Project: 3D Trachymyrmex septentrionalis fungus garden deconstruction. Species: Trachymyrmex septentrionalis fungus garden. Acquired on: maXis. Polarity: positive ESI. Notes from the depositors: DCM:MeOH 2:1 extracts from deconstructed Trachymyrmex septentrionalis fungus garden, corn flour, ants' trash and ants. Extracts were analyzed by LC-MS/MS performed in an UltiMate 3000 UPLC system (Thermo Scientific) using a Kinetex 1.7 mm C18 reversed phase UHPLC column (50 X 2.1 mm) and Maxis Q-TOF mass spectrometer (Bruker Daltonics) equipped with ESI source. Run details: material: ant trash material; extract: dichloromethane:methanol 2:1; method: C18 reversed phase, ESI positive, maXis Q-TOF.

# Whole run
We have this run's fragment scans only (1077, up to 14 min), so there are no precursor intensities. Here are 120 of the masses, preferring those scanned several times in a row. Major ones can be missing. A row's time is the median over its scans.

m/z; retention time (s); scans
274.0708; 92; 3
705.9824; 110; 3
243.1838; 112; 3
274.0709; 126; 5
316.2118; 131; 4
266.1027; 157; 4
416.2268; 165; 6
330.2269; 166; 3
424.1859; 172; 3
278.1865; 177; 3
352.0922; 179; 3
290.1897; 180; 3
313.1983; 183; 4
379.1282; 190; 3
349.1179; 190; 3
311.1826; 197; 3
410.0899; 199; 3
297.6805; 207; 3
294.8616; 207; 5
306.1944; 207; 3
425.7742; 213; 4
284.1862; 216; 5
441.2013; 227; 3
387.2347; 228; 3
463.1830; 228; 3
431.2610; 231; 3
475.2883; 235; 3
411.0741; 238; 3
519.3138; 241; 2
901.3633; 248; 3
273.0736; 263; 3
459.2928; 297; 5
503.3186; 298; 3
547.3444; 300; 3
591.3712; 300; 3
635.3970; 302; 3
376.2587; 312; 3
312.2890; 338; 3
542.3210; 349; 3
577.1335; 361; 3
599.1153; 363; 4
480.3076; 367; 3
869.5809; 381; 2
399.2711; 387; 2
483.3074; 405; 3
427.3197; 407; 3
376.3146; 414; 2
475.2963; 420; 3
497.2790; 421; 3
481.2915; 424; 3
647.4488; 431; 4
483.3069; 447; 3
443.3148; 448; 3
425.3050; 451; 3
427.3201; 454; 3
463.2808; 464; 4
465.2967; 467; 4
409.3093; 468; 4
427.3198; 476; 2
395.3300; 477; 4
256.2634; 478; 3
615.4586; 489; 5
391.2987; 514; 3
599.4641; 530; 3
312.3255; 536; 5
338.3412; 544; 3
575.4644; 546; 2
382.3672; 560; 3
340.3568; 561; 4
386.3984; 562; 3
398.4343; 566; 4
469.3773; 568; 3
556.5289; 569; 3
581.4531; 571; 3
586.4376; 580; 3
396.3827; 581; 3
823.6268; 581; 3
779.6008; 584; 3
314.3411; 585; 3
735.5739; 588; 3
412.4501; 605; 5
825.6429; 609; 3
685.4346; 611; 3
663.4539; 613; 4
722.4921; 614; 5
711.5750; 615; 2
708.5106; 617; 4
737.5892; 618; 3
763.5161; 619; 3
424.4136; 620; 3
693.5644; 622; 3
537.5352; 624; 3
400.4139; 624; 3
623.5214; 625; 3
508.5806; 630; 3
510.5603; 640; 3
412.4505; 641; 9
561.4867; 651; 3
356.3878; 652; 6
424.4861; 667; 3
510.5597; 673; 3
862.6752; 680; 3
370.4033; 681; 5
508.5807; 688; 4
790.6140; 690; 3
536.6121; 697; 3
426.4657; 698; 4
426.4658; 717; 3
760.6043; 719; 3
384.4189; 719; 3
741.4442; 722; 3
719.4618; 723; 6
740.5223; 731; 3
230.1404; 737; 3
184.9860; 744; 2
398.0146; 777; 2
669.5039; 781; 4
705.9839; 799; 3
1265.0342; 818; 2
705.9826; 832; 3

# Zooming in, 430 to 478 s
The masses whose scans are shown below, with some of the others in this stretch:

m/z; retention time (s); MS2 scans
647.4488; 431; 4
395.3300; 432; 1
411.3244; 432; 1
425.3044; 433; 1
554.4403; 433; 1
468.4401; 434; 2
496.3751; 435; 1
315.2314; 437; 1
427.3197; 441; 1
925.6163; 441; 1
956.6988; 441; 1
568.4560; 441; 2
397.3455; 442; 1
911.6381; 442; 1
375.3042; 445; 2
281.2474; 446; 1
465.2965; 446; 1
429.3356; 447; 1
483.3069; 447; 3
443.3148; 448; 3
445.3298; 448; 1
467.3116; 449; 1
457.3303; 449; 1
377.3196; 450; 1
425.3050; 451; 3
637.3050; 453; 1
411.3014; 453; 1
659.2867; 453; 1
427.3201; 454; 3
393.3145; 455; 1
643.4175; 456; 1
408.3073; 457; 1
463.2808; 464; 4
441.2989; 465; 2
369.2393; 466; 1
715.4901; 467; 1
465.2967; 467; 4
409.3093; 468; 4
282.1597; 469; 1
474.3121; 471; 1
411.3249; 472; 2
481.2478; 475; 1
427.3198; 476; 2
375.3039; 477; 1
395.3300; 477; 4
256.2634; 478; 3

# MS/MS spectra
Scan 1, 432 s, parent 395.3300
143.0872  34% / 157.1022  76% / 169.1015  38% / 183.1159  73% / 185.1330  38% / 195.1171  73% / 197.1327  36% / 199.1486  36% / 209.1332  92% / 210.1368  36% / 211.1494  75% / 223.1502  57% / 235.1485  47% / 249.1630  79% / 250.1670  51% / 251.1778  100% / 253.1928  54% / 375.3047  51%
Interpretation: Ion formula C28H43O+; adduct and structure open. A better scan would help confirm this.

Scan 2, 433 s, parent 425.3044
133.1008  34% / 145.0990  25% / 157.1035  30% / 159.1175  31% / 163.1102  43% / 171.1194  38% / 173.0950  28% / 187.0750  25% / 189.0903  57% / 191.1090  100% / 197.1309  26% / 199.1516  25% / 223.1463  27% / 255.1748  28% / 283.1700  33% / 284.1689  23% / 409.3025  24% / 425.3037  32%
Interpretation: Best ion formula, uncertain: C28H41O3+. A better scan would help confirm this.

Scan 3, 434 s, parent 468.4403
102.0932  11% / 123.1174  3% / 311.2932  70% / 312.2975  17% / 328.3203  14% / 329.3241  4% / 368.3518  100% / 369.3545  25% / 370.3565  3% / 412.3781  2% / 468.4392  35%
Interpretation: Tentatively CCCCCCCCCCCCCCCCCC(=O)OCCN1C(C)(C)CC(O)CC1(C)C or a related isomer (C29H57NO3, [M+H]+).

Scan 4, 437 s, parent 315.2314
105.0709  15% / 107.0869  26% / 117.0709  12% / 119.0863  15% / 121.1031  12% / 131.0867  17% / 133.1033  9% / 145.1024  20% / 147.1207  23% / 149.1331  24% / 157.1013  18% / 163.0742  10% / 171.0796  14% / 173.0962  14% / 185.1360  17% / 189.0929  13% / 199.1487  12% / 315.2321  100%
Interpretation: Ion formula C21H31O2+; adduct and structure open.
Assigned peaks:
  105.0709 C8H9+
  107.0869 C8H11+
  117.0709 C9H9+
  119.0863 C9H11+
  131.0867 C10H11+
  145.1024 C11H13+
  149.1331 C11H17+
  157.1013 C12H13+
  173.0962 C12H13O+
  189.0929 C12H13O2+
  199.1487 C15H19+
  315.2321 C21H31O2+ (precursor)

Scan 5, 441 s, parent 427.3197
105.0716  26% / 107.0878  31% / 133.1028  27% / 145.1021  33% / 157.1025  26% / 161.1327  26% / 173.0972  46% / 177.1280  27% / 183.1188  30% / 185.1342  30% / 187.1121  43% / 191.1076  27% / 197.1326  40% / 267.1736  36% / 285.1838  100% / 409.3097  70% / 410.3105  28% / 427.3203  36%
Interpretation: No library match. Ranked ion formulas (unconfirmed): C26H44NaO3+ 0.34. Precursor loses H2O to 409.3097. Low-mass fragments fit 161.1327 C12H17+, 157.1025 C12H13+, 145.1021 C11H13+, 133.1028 C10H13+.

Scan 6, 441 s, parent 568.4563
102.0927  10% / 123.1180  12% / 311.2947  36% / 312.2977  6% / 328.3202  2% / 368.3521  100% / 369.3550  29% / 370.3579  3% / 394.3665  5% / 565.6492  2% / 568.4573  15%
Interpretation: Ion C33H62NO6+, likely [M+H]+ of C33H61NO6; structure open.
Candidates for C33H61NO6 [M+H]+, with the chance of each:
  0.22 CCCCCCCCCCCCCCCCCC(=O)OCCN1C(C)(C)CC(OC(=O)CCC(=O)O)CC1(C)C (in silico)
  0.78 not listed
Assigned peaks:
  102.0927 C5H12NO+
  123.1180 C9H15+
  311.2947 C20H39O2+
  368.3521 C23H46NO2+
  568.4573 C33H62NO6+ (precursor)

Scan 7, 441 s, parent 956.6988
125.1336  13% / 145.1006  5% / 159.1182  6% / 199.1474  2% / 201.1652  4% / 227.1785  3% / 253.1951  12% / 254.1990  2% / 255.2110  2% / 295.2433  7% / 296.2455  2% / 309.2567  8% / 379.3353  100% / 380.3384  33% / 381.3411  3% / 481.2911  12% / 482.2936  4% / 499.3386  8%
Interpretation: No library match. No formula scored well. Low-mass fragments fit 159.1182 C12H15+, 125.1336 C9H17+.

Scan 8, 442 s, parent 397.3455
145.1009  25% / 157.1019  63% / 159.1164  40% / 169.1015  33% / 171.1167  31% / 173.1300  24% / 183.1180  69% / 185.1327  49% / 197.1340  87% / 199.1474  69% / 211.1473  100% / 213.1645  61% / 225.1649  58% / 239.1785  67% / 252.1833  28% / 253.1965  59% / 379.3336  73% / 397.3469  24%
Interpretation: Ion formula C28H45O+; adduct and structure open.

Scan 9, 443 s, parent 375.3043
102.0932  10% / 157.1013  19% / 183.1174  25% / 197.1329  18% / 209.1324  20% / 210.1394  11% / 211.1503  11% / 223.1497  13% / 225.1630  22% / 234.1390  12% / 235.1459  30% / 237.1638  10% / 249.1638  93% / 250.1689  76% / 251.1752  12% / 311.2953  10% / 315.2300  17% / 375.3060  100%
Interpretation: Best ion formula, uncertain: C28H39+. This ion alone may not settle the call.
Assigned peaks:
  157.1013 C12H13+
  183.1174 C14H15+
  197.1329 C15H17+
  209.1324 C16H17+
  211.1503 C16H19+
  223.1497 C17H19+
  237.1638 C18H21+
  249.1638 C19H21+
  375.3060 C28H39+ (precursor)

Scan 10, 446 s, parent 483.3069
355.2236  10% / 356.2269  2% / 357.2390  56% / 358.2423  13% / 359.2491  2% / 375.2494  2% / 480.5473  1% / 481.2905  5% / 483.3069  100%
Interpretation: Best ion formula, uncertain: C28H44NaO5+. A better scan would help confirm this.

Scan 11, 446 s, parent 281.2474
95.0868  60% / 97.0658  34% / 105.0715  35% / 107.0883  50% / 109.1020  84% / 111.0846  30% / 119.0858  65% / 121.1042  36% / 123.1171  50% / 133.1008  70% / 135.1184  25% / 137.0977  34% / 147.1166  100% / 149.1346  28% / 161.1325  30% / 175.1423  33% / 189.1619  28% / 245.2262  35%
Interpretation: Ion formula C18H33O2+; adduct and structure open.
Assigned peaks:
  95.0868 C7H11+
  97.0658 C6H9O+
  109.1020 C8H13+
  119.0858 C9H11+
  123.1171 C9H15+
  133.1008 C10H13+
  135.1184 C10H15+
  137.0977 C9H13O+
  147.1166 C11H15+
  245.2262 C18H29+ loss of 2 H2O

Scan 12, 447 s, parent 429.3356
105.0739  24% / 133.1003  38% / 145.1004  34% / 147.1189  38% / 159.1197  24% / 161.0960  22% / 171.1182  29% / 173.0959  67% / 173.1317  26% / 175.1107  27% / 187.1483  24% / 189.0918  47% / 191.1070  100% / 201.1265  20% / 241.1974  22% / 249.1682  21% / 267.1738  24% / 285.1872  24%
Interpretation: Ion formula C28H45O3+; adduct and structure open.
Candidates for C28H44O3 [M+H]+, with the chance of each:
  0.06 Ergosterol peroxide, CC(C)C(C)C=CC(C)C1CCC2C1(C)CCC1C23C=CC2(CC(O)CCC12C)OO3
  0.06 3beta,5alpha-dihydroxyergosta-7,22-dien-6-one, CC(C)C(C)C=CC(C)C1CCC2C3=CC(=O)C4(O)CC(O)CCC4(C)C3CCC21C
  0.88 not listed
Assigned peaks:
  161.0960 C11H13O+
  171.1182 C13H15+
  173.0959 C12H13O+
  187.1483 C14H19+
  189.0918 C12H13O2+
  191.1070 C12H15O2+
  241.1974 C18H25+
  285.1872 C19H25O2+

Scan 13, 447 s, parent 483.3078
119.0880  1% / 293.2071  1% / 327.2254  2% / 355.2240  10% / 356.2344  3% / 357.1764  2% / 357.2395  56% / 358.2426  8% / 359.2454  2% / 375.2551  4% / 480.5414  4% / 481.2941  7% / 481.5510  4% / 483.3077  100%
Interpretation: Best ion formula, uncertain: C28H44NaO5+.
Candidates for C28H44O5 [M+Na]+, with the chance of each:
  0.23 Chaxine D, CC(C)C(C)CCC(C)C1CCC2C(=CC(=O)OC3(C)CCC(O)CC3=O)C(=O)CCC21C
  0.77 not listed
Assigned peaks:
  355.2240 C21H32NaO3+
  357.2395 C21H34NaO3+
  375.2551 C23H35O4+
  483.3077 C28H44NaO5+ (precursor)

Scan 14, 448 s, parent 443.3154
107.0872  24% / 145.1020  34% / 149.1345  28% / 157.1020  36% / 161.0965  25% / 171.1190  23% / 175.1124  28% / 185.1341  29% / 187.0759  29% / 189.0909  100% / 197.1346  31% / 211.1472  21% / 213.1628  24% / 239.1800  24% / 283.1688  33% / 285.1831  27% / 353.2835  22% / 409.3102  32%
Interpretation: Best ion formula, uncertain: C28H43O4+.
Assigned peaks:
  145.1020 C11H13+
  157.1020 C12H13+
  161.0965 C11H13O+
  175.1124 C12H15O+
  185.1341 C14H17+
  187.0759 C12H11O2+
  189.0909 C12H13O2+
  197.1346 C15H17+
  239.1800 C18H23+
  283.1688 C19H23O2+
  353.2835 C25H37O+ loss of C3H6O3

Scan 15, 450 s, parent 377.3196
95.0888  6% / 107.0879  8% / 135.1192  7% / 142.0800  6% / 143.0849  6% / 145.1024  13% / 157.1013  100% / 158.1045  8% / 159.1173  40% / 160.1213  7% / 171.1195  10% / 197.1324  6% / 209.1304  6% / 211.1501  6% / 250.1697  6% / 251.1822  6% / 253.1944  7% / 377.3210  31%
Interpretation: Best ion formula, uncertain: C28H41+.
Assigned peaks:
  145.1024 C11H13+
  157.1013 C12H13+
  159.1173 C12H15+
  197.1324 C15H17+
  211.1501 C16H19+
  251.1822 C19H23+
  377.3210 C28H41+ (precursor)

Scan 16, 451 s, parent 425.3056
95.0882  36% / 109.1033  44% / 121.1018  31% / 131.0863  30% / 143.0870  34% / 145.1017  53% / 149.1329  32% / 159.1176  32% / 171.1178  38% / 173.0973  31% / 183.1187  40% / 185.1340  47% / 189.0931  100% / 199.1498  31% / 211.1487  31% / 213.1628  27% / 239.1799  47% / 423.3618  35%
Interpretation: Best ion formula, uncertain: C28H41O3+.
Assigned peaks:
  121.1018 C9H13+
  131.0863 C10H11+
  143.0870 C11H11+
  145.1017 C11H13+
  149.1329 C11H17+
  159.1176 C12H15+
  171.1178 C13H15+
  173.0973 C12H13O+
  183.1187 C14H15+
  185.1340 C14H17+
  189.0931 C12H13O2+
  199.1498 C15H19+
  211.1487 C16H19+
  239.1799 C18H23+

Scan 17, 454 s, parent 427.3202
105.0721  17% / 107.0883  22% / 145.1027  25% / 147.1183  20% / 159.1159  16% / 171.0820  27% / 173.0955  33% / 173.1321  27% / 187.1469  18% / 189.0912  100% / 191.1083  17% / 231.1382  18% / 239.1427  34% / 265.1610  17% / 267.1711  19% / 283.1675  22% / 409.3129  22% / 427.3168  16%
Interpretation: Ion C28H43O3+, likely [M+H]+ of C28H42O3; structure open. Class: Steroids and steroid derivatives.
Assigned peaks:
  145.1027 C11H13+
  147.1183 C11H15+
  171.0820 C12H11O+
  173.1321 C13H17+
  189.0912 C12H13O2+
  191.1083 C12H15O2+
  231.1382 C15H19O2+
  239.1427 C17H19O+
  409.3129 C28H41O2+ loss of H2O

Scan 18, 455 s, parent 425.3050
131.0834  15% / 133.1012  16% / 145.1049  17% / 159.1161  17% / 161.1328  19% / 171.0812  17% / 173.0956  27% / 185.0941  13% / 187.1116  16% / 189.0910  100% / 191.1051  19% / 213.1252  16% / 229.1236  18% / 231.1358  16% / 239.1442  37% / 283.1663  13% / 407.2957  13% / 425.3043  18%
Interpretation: Best ion formula, uncertain: C28H41O3+.
Assigned peaks:
  133.1012 C10H13+
  161.1328 C12H17+
  171.0812 C12H11O+
  187.1116 C13H15O+
  189.0910 C12H13O2+
  229.1236 C15H17O2+
  239.1442 C17H19O+
  407.2957 C28H39O2+ loss of H2O
  425.3043 C28H41O3+ (precursor)

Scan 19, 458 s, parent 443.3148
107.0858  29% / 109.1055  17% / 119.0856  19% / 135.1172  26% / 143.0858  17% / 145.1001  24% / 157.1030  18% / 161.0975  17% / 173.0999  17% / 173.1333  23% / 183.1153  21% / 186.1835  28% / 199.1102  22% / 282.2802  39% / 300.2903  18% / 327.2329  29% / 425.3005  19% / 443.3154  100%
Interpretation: Best ion formula, uncertain: C28H43O4+.

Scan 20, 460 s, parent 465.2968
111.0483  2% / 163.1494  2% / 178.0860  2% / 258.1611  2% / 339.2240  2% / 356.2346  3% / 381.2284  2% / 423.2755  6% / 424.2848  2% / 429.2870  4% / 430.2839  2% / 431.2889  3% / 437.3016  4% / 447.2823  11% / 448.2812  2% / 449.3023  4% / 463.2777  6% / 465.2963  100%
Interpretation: Ion formula C28H42NaO4+; adduct and structure open. This ion alone may not settle the call.

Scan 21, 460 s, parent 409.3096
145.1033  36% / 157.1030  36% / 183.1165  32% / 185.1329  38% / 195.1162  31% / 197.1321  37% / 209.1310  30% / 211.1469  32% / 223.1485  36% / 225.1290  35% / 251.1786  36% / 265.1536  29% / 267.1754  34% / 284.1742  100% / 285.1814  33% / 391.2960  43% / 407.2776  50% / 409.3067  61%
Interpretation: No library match. No formula scored well. Low-mass fragments fit 157.1030 C12H13+.

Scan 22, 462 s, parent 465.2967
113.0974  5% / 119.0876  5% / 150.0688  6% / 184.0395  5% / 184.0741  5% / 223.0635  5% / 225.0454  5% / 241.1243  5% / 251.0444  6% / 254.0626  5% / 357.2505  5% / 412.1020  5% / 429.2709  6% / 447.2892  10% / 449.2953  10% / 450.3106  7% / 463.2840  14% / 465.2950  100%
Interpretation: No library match. No formula scored well. Precursor loses H2O to 447.2892. Low-mass fragments fit 113.0974 C7H13O+.

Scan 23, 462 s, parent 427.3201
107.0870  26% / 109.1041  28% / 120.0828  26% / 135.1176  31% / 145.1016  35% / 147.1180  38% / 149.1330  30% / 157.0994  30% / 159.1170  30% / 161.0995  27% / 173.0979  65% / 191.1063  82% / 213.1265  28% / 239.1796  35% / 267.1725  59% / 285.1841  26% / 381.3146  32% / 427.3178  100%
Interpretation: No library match. Ranked ion formulas (unconfirmed): C26H44NaO3+ 0.27. Low-mass fragments fit 159.1170 C12H15+, 149.1330 C11H17+, 147.1180 C11H15+, 145.1016 C11H13+, 135.1176 C10H15+, 107.0870 C8H11+.

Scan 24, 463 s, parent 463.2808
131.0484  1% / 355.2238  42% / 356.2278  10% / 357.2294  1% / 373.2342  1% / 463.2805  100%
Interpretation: Ion C28H40NaO4+, likely [M+Na]+ of C28H40O4; structure open.
Candidates for C28H40O4 [M+Na]+, with the chance of each:
  0.48 Jiangxienone, CC(C)C(C)C=CC(C)C1CCC2C(=CC(=O)OC3(C)CCC=CC3=O)C(=O)CCC21C
  0.52 not listed
Assigned peaks:
  355.2238 C21H32NaO3+
  463.2805 C28H40NaO4+ (precursor)

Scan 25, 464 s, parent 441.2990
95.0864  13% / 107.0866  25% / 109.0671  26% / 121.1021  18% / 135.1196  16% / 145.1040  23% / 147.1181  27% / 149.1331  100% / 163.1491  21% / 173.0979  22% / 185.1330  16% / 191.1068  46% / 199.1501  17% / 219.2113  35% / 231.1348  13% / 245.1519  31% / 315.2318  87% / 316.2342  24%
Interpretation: Comes out with scan 24, and the two masses fit one molecule, C28H40O4, as [M+Na]+ there and [M+H]+ here. Tentatively Jiangxienone, CC(C)C(C)C=CC(C)C1CCC2C(=CC(=O)OC3(C)CCC=CC3=O)C(=O)CCC21C or a related isomer (C28H40O4, [M+H]+). Class: Prenol lipids.
Candidates for C28H40O4 [M+H]+, with the chance of each:
  0.33 Jiangxienone, CC(C)C(C)C=CC(C)C1CCC2C(=CC(=O)OC3(C)CCC=CC3=O)C(=O)CCC21C
  0.67 not listed
Assigned peaks:
  95.0864 C7H11+
  107.0866 C8H11+
  121.1021 C9H13+
  147.1181 C11H15+
  149.1331 C11H17+
  163.1491 C12H19+
  173.0979 C12H13O+
  185.1330 C14H17+
  191.1068 C12H15O2+
  199.1501 C15H19+
  219.2113 C16H27+
  315.2318 C21H31O2+

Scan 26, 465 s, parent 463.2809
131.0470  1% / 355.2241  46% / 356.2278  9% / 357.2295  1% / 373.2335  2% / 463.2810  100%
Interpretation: Comes out with scan 25, and together they fit one molecule, C28H40O4, as [M+H]+ there and [M+Na]+ here. So this ion is probably C28H40NaO4+.
Candidates for C28H40O4 [M+Na]+, with the chance of each:
  0.48 Jiangxienone, CC(C)C(C)C=CC(C)C1CCC2C(=CC(=O)OC3(C)CCC=CC3=O)C(=O)CCC21C
  0.52 not listed
Assigned peaks:
  355.2241 C21H32NaO3+
  463.2810 C28H40NaO4+ (precursor)

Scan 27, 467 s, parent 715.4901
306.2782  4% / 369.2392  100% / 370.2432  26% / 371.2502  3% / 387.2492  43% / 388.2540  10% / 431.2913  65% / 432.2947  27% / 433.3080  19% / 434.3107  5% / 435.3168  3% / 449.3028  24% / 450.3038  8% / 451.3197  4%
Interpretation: Ion formula C44H68NaO6+; adduct and structure open. This ion alone may not settle the call.
Assigned peaks:
  369.2392 C22H34NaO3+
  431.2913 C28H40NaO2+
  433.3080 C28H42NaO2+
  449.3028 C28H42NaO3+

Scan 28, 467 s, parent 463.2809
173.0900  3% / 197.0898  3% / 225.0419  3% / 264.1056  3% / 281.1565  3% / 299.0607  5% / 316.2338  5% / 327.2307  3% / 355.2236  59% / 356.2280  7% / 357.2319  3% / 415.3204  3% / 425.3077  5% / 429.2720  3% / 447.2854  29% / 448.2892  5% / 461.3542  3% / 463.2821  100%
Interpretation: Appears at about the same time as scan 25, and together they fit one molecule, C28H40O4, as [M+H]+ there and [M+Na]+ here. The ion is then C28H40NaO4+.
Candidates for C28H40O4 [M+Na]+, with the chance of each:
  0.38 Jiangxienone, CC(C)C(C)C=CC(C)C1CCC2C(=CC(=O)OC3(C)CCC=CC3=O)C(=O)CCC21C
  0.62 not listed
Assigned peaks:
  281.1565 C19H21O2+
  327.2307 C20H32NaO2+
  355.2236 C21H32NaO3+
  463.2821 C28H40NaO4+ (precursor)

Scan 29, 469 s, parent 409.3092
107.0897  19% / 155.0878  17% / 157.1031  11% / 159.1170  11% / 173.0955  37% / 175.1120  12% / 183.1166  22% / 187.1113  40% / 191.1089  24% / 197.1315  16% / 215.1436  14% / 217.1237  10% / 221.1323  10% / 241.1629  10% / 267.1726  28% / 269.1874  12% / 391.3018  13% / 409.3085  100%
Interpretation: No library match. No formula scored well. Precursor loses H2O to 391.3018. Low-mass fragments fit 159.1170 C12H15+.

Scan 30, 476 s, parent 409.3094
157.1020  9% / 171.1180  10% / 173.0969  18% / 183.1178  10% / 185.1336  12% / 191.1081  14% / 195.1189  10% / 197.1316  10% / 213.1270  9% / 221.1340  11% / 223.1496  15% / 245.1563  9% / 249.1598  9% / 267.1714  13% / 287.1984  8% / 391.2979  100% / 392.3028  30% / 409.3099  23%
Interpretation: Ion formula C28H41O2+; adduct and structure open.

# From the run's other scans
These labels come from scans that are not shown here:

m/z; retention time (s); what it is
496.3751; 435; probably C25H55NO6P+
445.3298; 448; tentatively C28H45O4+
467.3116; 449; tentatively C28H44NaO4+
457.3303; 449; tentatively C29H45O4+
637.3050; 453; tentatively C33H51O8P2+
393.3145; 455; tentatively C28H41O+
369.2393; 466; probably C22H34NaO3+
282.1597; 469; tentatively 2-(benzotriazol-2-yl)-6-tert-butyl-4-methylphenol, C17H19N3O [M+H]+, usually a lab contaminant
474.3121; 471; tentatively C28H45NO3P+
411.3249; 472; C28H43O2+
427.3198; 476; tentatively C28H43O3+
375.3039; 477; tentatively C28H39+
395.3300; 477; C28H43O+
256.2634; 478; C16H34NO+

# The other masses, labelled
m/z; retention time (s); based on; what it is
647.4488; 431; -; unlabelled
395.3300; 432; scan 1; probably C28H43O+
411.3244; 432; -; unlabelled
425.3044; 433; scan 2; tentatively C28H41O3+
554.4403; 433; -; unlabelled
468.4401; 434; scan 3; tentatively CCCCCCCCCCCCCCCCCC(=O)OCCN1C(C)(C)CC(O)CC1(C)C or an isomer, C29H57NO3 [M+H]+, usually a lab contaminant
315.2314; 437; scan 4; C21H31O2+
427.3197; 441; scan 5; unlabelled
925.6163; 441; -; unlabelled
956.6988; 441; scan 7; unlabelled
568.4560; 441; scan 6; probably C33H61NO6 [M+H]+
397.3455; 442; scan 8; probably C28H45O+
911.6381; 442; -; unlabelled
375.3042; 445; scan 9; tentatively C28H39+
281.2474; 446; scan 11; C18H33O2+
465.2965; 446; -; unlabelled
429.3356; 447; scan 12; C28H45O3+
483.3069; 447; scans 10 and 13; tentatively C28H44NaO5+
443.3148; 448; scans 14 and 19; tentatively C28H43O4+
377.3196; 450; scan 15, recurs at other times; tentatively C28H41+ (perhaps background, or a peak's tail)
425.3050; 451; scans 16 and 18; tentatively C28H41O3+
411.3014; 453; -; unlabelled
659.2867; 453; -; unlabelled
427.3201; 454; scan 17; probably C28H42O3 [M+H]+
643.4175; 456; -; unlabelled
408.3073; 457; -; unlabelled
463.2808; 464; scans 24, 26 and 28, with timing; probably [M+Na]+ of the molecule that gives 441.2989 (tentatively Jiangxienone or an isomer)
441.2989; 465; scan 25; tentatively Jiangxienone or an isomer, C28H40O4 [M+H]+
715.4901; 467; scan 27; probably C44H68NaO6+
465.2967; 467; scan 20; probably C28H42NaO4+
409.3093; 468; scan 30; probably C28H41O2+
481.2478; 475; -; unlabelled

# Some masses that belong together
- At 465 s, 2 masses probably come from one molecule, tentatively Jiangxienone or an isomer (C28H40O4): 441.2989 [M+H]+ and 463.2808 [M+Na]+.